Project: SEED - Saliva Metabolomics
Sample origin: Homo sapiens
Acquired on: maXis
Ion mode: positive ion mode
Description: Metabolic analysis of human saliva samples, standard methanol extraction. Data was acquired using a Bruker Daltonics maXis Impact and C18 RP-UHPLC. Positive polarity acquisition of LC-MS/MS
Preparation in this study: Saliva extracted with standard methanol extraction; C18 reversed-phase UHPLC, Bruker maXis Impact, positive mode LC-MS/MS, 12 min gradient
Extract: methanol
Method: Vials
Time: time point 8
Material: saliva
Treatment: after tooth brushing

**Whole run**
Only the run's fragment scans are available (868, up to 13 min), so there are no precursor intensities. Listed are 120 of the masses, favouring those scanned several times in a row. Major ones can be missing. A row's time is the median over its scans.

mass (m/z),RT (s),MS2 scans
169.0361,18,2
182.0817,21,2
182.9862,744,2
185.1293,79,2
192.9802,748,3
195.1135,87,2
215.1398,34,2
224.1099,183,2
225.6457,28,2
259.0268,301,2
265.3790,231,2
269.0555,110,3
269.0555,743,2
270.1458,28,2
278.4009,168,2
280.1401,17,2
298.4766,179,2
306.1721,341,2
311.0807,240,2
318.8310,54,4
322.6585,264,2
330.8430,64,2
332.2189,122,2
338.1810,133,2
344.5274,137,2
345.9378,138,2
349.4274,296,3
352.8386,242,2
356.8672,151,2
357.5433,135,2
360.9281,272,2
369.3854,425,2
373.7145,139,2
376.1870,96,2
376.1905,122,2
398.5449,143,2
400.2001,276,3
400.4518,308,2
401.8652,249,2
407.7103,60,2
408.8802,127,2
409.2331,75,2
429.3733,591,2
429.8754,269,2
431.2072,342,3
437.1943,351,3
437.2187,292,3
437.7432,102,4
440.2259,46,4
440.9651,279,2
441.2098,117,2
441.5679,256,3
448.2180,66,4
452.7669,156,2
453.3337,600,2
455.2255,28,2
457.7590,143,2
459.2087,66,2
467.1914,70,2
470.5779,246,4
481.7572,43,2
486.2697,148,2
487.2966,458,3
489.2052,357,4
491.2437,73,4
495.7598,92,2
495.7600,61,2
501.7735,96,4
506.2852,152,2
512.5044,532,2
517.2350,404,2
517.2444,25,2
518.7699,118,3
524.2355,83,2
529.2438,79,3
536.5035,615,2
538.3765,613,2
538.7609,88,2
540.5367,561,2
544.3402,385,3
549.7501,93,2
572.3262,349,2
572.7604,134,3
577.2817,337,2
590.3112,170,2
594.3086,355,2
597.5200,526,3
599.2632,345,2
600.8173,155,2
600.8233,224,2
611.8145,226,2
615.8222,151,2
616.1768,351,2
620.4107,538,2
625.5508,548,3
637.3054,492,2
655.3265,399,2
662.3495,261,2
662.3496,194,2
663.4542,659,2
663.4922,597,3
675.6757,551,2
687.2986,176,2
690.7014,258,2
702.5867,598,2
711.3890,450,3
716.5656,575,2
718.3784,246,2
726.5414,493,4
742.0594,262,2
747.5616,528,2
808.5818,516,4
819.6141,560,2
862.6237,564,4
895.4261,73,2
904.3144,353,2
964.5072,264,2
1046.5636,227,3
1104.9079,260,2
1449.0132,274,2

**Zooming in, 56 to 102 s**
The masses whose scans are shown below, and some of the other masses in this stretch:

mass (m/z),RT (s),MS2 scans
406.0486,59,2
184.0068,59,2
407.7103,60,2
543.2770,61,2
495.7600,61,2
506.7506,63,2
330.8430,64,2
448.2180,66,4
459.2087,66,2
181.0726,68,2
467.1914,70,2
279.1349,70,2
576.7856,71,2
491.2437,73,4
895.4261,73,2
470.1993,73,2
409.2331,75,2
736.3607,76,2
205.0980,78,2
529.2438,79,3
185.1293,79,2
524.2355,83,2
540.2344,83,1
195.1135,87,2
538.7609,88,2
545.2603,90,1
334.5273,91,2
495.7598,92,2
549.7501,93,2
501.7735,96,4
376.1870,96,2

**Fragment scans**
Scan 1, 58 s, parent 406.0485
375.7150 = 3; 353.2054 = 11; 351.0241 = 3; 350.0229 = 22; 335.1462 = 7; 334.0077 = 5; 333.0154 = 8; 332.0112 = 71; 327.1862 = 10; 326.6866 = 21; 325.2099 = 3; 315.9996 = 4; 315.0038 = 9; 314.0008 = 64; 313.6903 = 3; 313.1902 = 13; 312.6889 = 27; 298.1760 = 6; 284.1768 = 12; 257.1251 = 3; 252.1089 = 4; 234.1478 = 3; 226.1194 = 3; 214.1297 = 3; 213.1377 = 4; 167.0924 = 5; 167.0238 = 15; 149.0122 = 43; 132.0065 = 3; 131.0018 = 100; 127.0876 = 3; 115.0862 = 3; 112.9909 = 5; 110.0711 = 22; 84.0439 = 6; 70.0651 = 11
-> By mass alone: 110.0711 C5H8N3+, 84.0439 C4H6NO+, 70.0651 C4H8N+.

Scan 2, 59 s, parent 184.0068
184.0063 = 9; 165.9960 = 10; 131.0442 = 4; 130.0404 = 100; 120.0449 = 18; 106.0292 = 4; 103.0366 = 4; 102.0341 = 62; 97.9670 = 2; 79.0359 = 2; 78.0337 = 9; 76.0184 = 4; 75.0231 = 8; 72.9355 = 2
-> The ion is C7H6NO3S+. Much of the strong signal is not assigned to this ion.

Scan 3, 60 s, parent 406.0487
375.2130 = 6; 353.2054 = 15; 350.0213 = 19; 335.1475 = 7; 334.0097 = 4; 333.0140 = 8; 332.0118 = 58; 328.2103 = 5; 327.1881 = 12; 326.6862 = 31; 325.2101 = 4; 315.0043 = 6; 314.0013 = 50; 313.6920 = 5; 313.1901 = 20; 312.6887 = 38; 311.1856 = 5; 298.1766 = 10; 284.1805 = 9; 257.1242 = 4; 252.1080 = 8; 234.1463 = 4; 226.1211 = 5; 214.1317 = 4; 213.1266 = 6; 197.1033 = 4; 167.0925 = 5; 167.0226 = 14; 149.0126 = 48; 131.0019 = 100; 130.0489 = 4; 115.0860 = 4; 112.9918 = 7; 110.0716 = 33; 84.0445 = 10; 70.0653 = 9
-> By mass alone: 84.0445 C4H6NO+, 70.0653 C4H8N+.

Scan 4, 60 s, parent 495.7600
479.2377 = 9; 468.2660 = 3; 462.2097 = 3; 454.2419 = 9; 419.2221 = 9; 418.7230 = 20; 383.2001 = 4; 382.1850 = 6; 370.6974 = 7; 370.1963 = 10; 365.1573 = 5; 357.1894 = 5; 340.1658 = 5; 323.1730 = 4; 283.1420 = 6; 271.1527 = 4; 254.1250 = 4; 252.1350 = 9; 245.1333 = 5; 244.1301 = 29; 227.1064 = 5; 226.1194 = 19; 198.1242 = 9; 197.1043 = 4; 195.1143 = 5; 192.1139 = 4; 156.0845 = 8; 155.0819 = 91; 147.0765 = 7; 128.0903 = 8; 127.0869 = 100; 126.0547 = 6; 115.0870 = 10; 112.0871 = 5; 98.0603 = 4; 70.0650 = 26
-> By mass alone: 147.0765 C5H11N2O3+, 115.0870 C5H11N2O+, 112.0871 C5H10N3+, 70.0650 C4H8N+.

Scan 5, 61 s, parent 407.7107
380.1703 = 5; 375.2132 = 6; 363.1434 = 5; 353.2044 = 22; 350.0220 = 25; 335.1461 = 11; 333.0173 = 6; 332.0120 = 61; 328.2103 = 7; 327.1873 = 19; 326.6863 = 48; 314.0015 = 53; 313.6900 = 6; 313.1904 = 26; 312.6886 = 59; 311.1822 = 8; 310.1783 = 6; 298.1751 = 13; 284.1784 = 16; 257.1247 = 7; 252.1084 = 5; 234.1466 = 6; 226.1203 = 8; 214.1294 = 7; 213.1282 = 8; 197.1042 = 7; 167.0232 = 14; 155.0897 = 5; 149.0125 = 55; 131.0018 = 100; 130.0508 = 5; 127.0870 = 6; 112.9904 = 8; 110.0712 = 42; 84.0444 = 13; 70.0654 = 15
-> By mass alone: 110.0712 C5H8N3+, 84.0444 C4H6NO+, 70.0654 C4H8N+.

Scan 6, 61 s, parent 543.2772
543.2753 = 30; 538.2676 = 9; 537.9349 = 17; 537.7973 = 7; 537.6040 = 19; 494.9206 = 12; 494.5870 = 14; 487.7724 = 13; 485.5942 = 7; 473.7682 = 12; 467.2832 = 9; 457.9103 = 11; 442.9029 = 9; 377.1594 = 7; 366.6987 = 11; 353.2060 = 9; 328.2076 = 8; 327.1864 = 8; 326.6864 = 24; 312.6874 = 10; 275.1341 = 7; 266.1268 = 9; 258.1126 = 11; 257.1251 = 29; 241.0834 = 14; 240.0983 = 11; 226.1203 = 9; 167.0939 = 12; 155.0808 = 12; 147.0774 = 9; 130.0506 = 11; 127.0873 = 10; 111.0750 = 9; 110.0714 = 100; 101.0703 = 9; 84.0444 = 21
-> By mass alone: 130.0506 C5H8NO3+, 127.0873 C6H11N2O+, 110.0714 C5H8N3+, 101.0703 C4H9N2O+, 84.0444 C4H6NO+.

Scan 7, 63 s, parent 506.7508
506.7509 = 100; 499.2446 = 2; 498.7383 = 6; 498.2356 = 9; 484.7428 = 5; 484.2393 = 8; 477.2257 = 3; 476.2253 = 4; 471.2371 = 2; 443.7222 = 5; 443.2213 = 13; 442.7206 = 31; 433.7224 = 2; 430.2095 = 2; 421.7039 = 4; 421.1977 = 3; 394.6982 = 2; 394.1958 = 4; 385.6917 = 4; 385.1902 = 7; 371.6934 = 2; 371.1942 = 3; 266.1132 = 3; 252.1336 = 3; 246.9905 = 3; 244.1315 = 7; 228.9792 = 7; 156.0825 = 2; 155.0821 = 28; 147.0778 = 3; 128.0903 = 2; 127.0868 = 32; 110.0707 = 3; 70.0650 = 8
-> By mass alone: 110.0707 C5H8N3+, 70.0650 C4H8N+.

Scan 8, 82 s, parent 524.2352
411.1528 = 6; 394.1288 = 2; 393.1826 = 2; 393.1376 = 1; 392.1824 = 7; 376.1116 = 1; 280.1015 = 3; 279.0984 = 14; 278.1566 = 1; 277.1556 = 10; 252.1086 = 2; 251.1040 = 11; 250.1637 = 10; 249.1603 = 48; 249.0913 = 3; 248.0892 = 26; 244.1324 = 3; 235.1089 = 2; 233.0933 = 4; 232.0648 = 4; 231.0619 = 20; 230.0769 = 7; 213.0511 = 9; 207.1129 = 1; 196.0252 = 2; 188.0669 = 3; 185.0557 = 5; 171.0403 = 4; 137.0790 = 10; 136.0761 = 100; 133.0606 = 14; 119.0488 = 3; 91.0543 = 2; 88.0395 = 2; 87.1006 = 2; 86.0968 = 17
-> C23H34N5O9+; most likely C23H33N5O9 as [M+H]+. No structure assigned.
Annotated peaks: m/z 411.1528 C17H23N4O8+; m/z 392.1824 C19H26N3O6+; m/z 279.0984 C13H15N2O5+; m/z 277.1556 C15H21N2O3+; m/z 251.1040 C12H15N2O4+; m/z 249.1603 C14H21N2O2+; m/z 248.0892 C8H14N3O6+; m/z 231.0619 C8H11N2O6+; m/z 230.0769 C8H12N3O5+; m/z 213.0511 C8H9N2O5+; m/z 185.0557 C7H9N2O4+; m/z 171.0403 C6H7N2O4+; m/z 136.0761 C8H10NO+; m/z 133.0606 C4H9N2O3+; m/z 86.0968 C5H12N+
Possible structures for C23H33N5O9 [M+H]+ (probability): CCC(C)C(N)C(=O)NC(Cc1ccc(O)cc1)C(=O)NC(CC(=O)O)C(=O)NC(CC(N)=O)C(=O)O (in silico), p=0.07; CC(C)CC(N)C(=O)NC(Cc1ccc(O)cc1)C(=O)NC(CC(=O)O)C(=O)NC(CC(N)=O)C(=O)O (in silico), p=0.06; none of these, p=0.87

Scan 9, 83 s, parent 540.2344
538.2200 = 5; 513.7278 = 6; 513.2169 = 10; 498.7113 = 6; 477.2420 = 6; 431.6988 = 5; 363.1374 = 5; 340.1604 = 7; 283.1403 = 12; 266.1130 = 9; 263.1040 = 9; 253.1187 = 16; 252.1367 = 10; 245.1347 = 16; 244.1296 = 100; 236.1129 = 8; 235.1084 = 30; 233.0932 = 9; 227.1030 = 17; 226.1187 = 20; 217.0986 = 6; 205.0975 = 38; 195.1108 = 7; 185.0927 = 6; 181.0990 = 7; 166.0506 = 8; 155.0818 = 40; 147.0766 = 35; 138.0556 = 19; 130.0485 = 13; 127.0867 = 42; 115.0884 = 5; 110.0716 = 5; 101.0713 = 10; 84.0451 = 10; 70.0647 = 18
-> By mass alone: 147.0766 C5H11N2O3+, 138.0556 C7H8NO2+, 101.0713 C4H9N2O+, 84.0451 C4H6NO+, 70.0647 C4H8N+. Candidate ion formulas, none certain: C28H34N3O8+ 0.12.

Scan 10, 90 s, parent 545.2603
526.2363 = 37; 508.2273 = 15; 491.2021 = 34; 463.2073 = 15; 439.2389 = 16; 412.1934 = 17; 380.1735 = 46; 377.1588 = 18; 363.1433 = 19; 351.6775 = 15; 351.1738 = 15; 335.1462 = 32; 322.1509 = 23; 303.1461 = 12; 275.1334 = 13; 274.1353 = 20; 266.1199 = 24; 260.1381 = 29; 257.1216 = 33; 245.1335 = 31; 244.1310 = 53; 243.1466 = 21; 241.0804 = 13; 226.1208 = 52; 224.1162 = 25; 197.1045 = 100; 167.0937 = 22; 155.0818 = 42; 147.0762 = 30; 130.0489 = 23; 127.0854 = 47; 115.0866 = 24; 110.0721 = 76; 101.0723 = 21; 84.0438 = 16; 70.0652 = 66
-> By mass alone: 147.0762 C5H11N2O3+, 115.0866 C5H11N2O+, 84.0438 C4H6NO+, 70.0652 C4H8N+.

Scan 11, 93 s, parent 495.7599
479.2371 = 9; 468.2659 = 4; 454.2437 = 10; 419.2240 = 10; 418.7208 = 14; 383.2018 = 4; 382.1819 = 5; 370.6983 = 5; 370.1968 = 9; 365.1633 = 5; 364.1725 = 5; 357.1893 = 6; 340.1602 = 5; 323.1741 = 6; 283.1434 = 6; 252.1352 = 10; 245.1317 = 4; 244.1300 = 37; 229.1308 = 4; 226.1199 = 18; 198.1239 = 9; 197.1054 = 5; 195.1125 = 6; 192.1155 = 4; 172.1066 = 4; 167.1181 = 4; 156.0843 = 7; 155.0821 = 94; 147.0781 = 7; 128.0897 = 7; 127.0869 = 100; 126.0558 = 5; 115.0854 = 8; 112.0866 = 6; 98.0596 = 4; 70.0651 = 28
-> By mass alone: 112.0866 C5H10N3+, 70.0651 C4H8N+.

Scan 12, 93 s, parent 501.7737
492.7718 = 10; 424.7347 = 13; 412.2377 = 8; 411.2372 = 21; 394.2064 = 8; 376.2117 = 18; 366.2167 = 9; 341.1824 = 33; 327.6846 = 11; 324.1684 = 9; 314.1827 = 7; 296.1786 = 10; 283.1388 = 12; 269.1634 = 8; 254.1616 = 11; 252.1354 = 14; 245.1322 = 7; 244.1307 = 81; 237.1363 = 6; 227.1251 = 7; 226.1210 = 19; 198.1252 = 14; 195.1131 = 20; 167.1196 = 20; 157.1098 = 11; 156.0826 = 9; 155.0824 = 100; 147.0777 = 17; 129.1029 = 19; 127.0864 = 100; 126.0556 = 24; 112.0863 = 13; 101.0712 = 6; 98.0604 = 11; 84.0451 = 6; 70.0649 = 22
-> By mass alone: 129.1029 C6H13N2O+, 126.0556 C6H8NO2+, 112.0863 C5H10N3+, 101.0712 C4H9N2O+, 98.0604 C5H8NO+, 84.0451 C4H6NO+, 70.0649 C4H8N+.

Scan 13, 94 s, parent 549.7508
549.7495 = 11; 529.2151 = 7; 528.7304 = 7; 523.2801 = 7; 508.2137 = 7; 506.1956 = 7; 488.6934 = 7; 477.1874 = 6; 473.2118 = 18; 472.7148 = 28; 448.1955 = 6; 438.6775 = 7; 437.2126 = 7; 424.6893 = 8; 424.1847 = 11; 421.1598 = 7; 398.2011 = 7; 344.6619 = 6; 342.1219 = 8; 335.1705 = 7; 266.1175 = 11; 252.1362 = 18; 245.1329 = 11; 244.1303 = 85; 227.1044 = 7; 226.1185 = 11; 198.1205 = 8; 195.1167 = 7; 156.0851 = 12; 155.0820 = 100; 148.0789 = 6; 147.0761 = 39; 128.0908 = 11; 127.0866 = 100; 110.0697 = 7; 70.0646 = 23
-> By mass alone: 155.0820 C7H11N2O2+, 147.0761 C5H11N2O3+, 70.0646 C4H8N+.

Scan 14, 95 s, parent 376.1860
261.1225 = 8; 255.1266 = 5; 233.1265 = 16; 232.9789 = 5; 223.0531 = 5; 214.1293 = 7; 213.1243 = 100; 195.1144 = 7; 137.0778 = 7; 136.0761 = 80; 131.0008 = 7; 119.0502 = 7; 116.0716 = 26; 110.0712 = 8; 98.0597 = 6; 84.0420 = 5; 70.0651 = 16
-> Likely Tyr-Pro-Pro, NC(Cc1ccc(O)cc1)C(=O)N1CCCC1C(=O)N1CCCC1C(=O)O or a close isomer (C19H25N3O5, [M+H]+). Likely class: Polypeptides.
Annotated peaks: m/z 213.1243 C10H17N2O3+; m/z 195.1144 C10H15N2O2+; m/z 136.0761 C8H10NO+; m/z 119.0502 C8H7O+; m/z 116.0716 C5H10NO2+; m/z 110.0712 C5H8N3+; m/z 98.0597 C5H8NO+; m/z 70.0651 C4H8N+

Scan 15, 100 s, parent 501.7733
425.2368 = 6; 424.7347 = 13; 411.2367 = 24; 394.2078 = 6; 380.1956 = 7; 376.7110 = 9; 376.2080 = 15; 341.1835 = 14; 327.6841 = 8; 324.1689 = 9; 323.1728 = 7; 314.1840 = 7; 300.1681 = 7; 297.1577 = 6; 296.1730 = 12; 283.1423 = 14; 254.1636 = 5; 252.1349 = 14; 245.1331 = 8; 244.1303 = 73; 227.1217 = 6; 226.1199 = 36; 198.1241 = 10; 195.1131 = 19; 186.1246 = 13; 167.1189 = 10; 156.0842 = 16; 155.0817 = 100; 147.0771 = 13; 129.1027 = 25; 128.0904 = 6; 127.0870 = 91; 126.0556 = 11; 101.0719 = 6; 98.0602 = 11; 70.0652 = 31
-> By mass alone: 167.1189 C9H15N2O+, 129.1027 C6H13N2O+, 126.0556 C6H8NO2+, 101.0719 C4H9N2O+, 70.0652 C4H8N+.

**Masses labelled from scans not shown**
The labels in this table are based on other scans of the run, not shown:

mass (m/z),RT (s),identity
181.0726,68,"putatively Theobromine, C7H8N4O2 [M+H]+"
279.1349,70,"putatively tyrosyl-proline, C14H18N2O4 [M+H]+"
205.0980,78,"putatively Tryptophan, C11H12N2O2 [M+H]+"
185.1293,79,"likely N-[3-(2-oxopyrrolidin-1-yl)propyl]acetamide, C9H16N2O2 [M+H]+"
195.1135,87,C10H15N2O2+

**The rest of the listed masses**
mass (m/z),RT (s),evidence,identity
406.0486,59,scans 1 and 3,no label
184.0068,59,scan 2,probably C7H6NO3S+ (the spectrum may be mixed)
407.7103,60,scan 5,no label
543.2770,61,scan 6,no label
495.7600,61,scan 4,no label
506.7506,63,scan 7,no label
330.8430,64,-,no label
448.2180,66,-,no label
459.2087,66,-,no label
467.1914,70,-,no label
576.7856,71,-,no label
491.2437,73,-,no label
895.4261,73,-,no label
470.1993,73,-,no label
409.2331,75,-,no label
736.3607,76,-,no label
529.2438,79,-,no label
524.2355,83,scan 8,probably C23H33N5O9 [M+H]+
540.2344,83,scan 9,no label
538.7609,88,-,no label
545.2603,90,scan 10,no label
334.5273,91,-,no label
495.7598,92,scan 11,no label
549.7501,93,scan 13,no label
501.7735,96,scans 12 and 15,no label
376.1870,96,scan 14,"likely Tyr-Pro-Pro or an isomer, C19H25N3O5 [M+H]+"